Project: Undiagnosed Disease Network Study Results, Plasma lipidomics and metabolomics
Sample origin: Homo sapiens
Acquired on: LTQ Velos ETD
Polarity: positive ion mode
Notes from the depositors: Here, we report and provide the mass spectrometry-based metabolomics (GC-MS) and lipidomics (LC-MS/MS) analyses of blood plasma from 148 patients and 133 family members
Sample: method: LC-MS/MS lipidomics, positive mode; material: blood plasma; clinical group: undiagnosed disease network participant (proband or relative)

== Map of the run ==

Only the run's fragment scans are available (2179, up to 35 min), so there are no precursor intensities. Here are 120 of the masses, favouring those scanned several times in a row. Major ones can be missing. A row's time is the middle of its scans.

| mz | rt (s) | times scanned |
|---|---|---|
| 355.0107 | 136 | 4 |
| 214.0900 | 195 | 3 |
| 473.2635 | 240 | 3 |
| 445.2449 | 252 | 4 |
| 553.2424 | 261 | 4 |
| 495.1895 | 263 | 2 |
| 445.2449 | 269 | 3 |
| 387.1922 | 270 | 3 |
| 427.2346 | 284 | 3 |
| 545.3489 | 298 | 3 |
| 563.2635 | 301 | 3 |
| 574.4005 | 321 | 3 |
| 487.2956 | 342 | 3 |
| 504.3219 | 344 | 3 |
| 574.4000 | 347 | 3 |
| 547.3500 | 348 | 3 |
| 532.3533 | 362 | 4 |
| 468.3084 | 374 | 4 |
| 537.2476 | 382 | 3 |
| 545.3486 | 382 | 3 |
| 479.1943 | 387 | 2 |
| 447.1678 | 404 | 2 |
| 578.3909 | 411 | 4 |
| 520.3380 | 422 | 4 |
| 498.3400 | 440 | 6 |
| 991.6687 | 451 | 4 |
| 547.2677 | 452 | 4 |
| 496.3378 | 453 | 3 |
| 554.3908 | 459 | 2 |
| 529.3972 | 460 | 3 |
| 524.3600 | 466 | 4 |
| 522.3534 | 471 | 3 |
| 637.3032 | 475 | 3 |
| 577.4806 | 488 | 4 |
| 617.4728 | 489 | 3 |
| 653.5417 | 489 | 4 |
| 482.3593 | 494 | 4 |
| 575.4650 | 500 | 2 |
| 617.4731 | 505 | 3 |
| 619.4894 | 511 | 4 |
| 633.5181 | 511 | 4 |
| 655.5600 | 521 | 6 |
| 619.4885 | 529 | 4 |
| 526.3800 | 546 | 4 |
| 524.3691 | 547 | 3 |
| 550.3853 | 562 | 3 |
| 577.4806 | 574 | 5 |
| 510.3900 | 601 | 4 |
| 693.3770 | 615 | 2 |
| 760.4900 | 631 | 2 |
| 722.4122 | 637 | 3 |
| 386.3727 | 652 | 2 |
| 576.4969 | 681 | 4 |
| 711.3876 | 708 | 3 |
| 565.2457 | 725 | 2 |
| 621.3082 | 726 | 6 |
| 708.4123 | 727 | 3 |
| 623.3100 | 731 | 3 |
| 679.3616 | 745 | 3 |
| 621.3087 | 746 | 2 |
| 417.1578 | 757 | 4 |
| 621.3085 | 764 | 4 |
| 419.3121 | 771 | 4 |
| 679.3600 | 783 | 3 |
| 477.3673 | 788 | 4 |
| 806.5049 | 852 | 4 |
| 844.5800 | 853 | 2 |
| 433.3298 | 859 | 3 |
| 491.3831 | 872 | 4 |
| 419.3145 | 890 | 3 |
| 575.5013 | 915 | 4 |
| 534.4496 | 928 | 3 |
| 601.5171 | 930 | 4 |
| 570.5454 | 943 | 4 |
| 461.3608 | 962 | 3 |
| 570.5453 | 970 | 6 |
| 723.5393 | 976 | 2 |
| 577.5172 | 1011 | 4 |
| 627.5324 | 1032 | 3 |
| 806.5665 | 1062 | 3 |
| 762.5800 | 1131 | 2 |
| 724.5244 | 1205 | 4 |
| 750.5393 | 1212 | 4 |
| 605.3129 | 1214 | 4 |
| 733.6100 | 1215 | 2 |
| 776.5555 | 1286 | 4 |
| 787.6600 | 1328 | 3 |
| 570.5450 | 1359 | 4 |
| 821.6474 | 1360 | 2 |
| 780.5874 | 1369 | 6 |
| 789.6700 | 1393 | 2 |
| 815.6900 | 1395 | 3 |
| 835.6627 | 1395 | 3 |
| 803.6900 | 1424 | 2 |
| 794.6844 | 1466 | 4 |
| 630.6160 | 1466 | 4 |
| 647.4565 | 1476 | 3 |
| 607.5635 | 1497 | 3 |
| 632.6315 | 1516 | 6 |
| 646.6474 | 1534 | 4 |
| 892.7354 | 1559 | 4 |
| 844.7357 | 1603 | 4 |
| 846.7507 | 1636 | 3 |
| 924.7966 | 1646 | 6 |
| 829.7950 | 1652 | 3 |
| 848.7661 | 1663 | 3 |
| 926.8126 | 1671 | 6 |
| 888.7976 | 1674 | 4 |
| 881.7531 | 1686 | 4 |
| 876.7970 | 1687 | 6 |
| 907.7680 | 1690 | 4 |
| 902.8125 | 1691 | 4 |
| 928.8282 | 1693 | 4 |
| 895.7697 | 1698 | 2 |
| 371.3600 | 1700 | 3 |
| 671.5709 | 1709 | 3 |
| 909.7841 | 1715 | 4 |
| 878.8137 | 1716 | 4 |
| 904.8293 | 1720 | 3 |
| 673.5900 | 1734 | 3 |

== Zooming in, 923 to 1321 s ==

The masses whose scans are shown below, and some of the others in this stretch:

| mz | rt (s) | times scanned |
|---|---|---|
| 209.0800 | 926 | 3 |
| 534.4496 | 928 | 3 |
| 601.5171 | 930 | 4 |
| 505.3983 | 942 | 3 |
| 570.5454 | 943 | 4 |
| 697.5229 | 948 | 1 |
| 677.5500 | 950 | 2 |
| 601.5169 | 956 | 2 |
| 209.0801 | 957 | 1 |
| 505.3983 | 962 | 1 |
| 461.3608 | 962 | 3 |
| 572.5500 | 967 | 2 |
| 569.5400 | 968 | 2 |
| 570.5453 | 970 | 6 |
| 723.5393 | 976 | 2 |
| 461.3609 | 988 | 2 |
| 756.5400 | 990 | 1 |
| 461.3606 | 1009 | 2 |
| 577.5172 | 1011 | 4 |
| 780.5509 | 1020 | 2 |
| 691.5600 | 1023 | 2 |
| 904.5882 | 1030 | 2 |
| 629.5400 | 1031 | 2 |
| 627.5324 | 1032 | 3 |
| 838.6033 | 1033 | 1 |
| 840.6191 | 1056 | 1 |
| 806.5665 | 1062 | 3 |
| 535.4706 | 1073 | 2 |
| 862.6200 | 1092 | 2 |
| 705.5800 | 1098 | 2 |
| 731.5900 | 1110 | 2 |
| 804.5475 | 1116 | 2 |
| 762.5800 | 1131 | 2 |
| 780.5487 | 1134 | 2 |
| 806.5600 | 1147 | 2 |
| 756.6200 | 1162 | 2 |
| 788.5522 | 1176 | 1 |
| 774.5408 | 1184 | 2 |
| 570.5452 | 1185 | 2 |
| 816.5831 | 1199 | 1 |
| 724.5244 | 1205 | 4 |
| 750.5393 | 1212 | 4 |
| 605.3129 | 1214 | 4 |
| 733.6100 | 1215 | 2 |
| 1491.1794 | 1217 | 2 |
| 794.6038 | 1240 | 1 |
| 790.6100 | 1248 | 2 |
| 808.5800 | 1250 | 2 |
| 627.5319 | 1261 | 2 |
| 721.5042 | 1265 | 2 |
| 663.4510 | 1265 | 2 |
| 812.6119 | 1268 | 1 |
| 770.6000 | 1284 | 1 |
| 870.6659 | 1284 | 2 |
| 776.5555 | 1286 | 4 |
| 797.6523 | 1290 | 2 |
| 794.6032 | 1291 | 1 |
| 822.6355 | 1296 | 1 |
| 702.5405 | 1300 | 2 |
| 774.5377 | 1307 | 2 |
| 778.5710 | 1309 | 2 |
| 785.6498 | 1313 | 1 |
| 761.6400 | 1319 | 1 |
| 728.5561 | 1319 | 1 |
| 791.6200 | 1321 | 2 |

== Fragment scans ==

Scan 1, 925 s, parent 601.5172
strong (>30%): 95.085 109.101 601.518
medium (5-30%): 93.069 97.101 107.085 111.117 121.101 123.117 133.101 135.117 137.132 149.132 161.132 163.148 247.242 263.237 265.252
Likely formula C39H70O5 ([M+H-H2O]+, ion C39H69O4+). Estimated probability 0.84.
Peak assignments: 93.069 C7H9+ | 95.085 C7H11+ | 97.101 C7H13+ | 107.085 C8H11+ | 109.101 C8H13+ | 111.117 C8H15+ | 121.101 C9H13+ | 123.117 C9H15+ | 133.101 C10H13+ | 135.117 C10H15+ | 137.132 C10H17+ | 149.132 C11H17+ | 161.132 C12H17+ | 163.148 C12H19+ | 247.242 C18H31+ | 263.237 C18H31O+ | 265.252 C18H33O+ | 601.518 precursor

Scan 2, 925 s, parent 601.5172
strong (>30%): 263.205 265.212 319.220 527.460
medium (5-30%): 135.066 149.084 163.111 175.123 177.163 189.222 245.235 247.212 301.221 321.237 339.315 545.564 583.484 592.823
Best ion formula, uncertain: C39H69O4+. This scan alone may not settle the call. Much of the strong signal is not assigned to this ion.

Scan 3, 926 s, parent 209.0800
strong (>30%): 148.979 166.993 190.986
Best ion formula, uncertain: C11H13O4+. Much of the strong signal is not assigned to this ion.

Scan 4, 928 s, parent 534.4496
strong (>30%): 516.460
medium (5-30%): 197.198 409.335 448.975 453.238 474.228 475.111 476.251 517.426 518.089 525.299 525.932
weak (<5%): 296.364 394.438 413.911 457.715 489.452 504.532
Best ion formula, uncertain: C33H60NO4+. Much of the strong signal is not assigned to this ion.

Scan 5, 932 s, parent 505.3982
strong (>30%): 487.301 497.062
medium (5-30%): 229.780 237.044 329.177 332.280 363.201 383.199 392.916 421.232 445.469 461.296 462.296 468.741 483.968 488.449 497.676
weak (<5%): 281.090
Best ion formula, uncertain: C30H53N2O4+. This scan alone may not settle the call. Much of the strong signal is not assigned to this ion.

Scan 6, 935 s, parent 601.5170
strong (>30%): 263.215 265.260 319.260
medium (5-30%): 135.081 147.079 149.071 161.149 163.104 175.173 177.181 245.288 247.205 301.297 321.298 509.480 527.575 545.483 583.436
Best ion formula, uncertain: C39H69O4+. This scan alone may not settle the call. Much of the strong signal is not assigned to this ion.

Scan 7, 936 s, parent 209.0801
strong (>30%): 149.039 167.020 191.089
Best ion formula, uncertain: C11H13O4+. This scan alone may not settle the call. Much of the strong signal is not assigned to this ion.

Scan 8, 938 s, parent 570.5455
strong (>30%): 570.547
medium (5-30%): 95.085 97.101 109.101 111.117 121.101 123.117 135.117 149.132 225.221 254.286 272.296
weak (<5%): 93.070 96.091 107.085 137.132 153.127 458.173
Low-mass fragments fit 153.127 C10H17O+, 149.132 C11H17+, 137.132 C10H17+, 135.117 C10H15+, 123.117 C9H15+, 121.101 C9H13+, 111.117 C8H15+, 109.101 C8H13+, 107.085 C8H11+, 97.101 C7H13+, 95.085 C7H11+, 93.070 C7H9+. No confident formula. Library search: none.

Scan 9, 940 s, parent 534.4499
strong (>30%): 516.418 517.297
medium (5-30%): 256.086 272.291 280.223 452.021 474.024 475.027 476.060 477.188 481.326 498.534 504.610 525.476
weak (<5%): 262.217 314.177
Best ion formula, uncertain: C33H60NO4+.

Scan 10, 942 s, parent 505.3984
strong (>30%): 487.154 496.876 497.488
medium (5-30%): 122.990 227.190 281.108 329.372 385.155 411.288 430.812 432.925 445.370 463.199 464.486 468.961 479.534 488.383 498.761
Best ion formula, uncertain: C30H53N2O4+. This scan alone may not settle the call. Much of the strong signal is not assigned to this ion.

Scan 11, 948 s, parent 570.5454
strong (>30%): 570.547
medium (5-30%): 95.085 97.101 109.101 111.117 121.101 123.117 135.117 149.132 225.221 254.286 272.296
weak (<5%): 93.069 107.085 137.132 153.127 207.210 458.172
Low-mass fragments fit 153.127 C10H17O+, 149.132 C11H17+, 137.132 C10H17+, 135.117 C10H15+, 123.117 C9H15+, 121.101 C9H13+, 111.117 C8H15+, 109.101 C8H13+, 107.085 C8H11+, 97.101 C7H13+, 95.085 C7H11+, 93.069 C7H9+. No confident formula. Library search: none.

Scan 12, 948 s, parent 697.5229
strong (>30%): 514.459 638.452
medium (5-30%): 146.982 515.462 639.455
Lipid SM 32:1;O2 (C37H75N2O6P, [M+Na]+); chains and positions are not fixed. Estimated probability 0.96.
Peak assignments: 146.982 C2H5NaO4P+ | 638.452 C34H66NNaO6P+

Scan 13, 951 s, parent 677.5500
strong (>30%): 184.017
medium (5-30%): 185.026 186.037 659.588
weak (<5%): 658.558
Likely inorganic or metal-containing ion. This scan alone may not settle the call. Estimated probability 0.56.

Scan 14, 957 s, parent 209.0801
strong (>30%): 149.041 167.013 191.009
Best ion formula, uncertain: C11H13O4+. This scan alone may not settle the call. Much of the strong signal is not assigned to this ion.

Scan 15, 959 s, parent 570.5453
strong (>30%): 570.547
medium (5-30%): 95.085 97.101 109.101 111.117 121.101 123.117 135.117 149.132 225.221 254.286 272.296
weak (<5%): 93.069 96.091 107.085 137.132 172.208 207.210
Low-mass fragments fit 149.132 C11H17+, 137.132 C10H17+, 135.117 C10H15+, 123.117 C9H15+, 121.101 C9H13+, 111.117 C8H15+, 109.101 C8H13+, 107.085 C8H11+, 97.101 C7H13+, 95.085 C7H11+, 93.069 C7H9+. No confident formula. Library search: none.

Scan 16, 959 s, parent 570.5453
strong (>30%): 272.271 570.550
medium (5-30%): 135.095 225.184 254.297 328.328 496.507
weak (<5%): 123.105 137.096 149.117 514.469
Ranked ion formulas (unconfirmed): C35H72NO4+, score 0.44. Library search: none.

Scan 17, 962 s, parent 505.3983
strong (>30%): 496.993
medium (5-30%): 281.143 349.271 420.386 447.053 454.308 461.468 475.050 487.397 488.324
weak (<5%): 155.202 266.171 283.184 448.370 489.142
Best ion formula, uncertain: C30H53N2O4+. This scan alone may not settle the call. Much of the strong signal is not assigned to this ion.

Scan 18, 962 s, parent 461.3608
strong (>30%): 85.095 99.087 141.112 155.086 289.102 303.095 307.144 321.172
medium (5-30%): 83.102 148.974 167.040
Best ion formula, uncertain: C29H49O4+. This scan alone may not settle the call. Much of the strong signal is not assigned to this ion.

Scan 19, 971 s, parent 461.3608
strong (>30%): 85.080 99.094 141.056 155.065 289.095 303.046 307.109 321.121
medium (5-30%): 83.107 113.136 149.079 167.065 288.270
Best ion formula, uncertain: C29H49O4+. This scan alone may not settle the call. Much of the strong signal is not assigned to this ion.

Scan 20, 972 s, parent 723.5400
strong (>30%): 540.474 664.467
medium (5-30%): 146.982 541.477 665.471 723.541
Tentatively the lipid SM 34:2;O2 (C39H77N2O6P, [M+Na]+). Estimated probability 0.55.
Peak assignments: 146.982 C2H5NaO4P+ | 664.467 C36H68NNaO6P+ | 723.541 precursor

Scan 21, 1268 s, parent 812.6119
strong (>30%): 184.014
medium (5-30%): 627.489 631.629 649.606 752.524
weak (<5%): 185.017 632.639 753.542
The ion is C46H87NO8P+. This scan alone may not settle the call.

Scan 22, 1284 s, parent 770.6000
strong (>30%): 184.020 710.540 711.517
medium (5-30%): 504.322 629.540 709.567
Best ion formula, uncertain: C44H85NO7P+. This scan alone may not settle the call. Much of the strong signal is not assigned to this ion.

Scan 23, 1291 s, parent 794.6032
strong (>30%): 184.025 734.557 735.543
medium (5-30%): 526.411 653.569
Best ion formula, uncertain: C46H85NO7P+.

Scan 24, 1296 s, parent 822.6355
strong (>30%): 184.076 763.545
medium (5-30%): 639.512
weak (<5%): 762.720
Best ion formula, uncertain: C48H89NO7P+. This scan alone may not settle the call.

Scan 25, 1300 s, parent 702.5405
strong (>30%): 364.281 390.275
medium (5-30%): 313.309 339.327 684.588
Best ion formula, uncertain: C39H77NO7P+.

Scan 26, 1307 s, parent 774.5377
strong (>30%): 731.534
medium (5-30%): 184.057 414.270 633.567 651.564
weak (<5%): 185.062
Probably LPE 38:5, C43H78NO7P, as [M+Na]+. This scan alone may not settle the call. Estimated probability 0.72.
Peak assignments: 184.057 C6H11NNaO4+ | 651.564 C42H76NaO3+ | 731.534 C42H77NaO6P+

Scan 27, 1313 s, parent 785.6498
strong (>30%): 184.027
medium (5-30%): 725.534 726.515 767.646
Likely formula C45H89N2O6P ([M+H]+, ion C45H90N2O6P+). Estimated probability 0.84.

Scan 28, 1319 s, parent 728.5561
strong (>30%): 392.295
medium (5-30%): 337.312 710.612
Best ion formula, uncertain: C41H79NO7P+. Estimated probability 0.82. Class: Glycerophospholipids.
Peak assignments: 392.295 C27H38NO+

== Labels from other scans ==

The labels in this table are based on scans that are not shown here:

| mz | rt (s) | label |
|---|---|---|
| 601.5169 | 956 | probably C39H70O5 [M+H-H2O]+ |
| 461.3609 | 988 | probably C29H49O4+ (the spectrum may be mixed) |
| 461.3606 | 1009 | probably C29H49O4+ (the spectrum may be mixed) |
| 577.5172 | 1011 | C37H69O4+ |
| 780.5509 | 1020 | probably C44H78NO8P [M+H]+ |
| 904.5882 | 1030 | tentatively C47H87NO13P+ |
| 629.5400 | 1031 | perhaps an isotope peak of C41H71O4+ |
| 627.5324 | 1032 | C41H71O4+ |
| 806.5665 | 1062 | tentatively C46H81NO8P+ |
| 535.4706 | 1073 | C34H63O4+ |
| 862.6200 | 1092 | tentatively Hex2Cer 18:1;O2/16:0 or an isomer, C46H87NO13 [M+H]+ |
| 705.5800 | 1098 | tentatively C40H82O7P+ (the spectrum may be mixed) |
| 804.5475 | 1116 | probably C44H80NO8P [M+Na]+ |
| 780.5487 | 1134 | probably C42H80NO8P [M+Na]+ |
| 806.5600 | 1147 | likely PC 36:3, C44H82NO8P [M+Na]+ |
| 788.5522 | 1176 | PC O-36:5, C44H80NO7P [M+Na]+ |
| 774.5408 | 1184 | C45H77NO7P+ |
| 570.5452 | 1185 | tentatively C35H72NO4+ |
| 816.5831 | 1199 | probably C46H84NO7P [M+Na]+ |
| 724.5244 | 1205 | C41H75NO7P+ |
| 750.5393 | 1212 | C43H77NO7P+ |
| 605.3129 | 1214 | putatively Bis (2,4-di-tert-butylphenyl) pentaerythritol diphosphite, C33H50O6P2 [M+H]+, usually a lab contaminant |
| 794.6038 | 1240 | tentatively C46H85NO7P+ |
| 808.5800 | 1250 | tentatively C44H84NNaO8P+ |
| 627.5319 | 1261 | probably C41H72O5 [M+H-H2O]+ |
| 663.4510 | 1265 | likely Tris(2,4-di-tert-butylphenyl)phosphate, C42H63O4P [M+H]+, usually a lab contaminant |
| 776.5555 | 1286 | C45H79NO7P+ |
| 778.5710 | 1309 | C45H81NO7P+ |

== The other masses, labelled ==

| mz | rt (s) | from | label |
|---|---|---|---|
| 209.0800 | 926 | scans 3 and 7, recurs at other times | tentatively C11H13O4+ (the spectrum may be mixed) (perhaps background, or a peak's tail) |
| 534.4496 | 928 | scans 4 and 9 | tentatively C33H60NO4+ (the spectrum may be mixed) |
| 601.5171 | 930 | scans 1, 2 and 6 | probably C39H70O5 [M+H-H2O]+ |
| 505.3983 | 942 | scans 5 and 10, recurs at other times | tentatively C30H53N2O4+ (the spectrum may be mixed) (perhaps background, or a peak's tail) |
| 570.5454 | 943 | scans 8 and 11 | unknown |
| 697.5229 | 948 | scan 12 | SM 32:1;O2, C37H75N2O6P [M+Na]+ |
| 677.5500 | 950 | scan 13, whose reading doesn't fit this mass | unknown |
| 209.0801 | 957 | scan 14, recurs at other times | tentatively C11H13O4+ (the spectrum may be mixed) (perhaps background, or a peak's tail) |
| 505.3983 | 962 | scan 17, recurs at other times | tentatively C30H53N2O4+ (the spectrum may be mixed) (perhaps background, or a peak's tail) |
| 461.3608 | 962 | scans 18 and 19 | tentatively C29H49O4+ (the spectrum may be mixed) |
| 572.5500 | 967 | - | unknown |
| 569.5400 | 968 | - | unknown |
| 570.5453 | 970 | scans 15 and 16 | unknown |
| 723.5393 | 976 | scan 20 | tentatively SM 34:2;O2, C39H77N2O6P [M+Na]+ |
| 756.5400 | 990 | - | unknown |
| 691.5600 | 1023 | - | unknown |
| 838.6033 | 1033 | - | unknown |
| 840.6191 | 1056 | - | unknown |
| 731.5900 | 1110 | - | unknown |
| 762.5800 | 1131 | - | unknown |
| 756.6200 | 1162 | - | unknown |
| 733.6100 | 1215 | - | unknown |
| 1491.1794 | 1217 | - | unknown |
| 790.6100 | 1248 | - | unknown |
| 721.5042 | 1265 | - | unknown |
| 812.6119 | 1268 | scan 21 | probably C46H87NO8P+ |
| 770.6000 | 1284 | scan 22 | tentatively C44H85NO7P+ (the spectrum may be mixed) |
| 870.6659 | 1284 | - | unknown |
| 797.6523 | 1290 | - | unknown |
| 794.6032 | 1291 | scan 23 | tentatively C46H85NO7P+ |
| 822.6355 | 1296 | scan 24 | tentatively C48H89NO7P+ |
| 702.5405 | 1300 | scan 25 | tentatively C39H77NO7P+ |
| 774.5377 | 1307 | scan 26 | likely LPE 38:5, C43H78NO7P [M+Na]+ |
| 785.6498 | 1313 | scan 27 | probably C45H89N2O6P [M+H]+ |
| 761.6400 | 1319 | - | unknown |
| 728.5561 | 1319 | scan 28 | tentatively C41H79NO7P+ |
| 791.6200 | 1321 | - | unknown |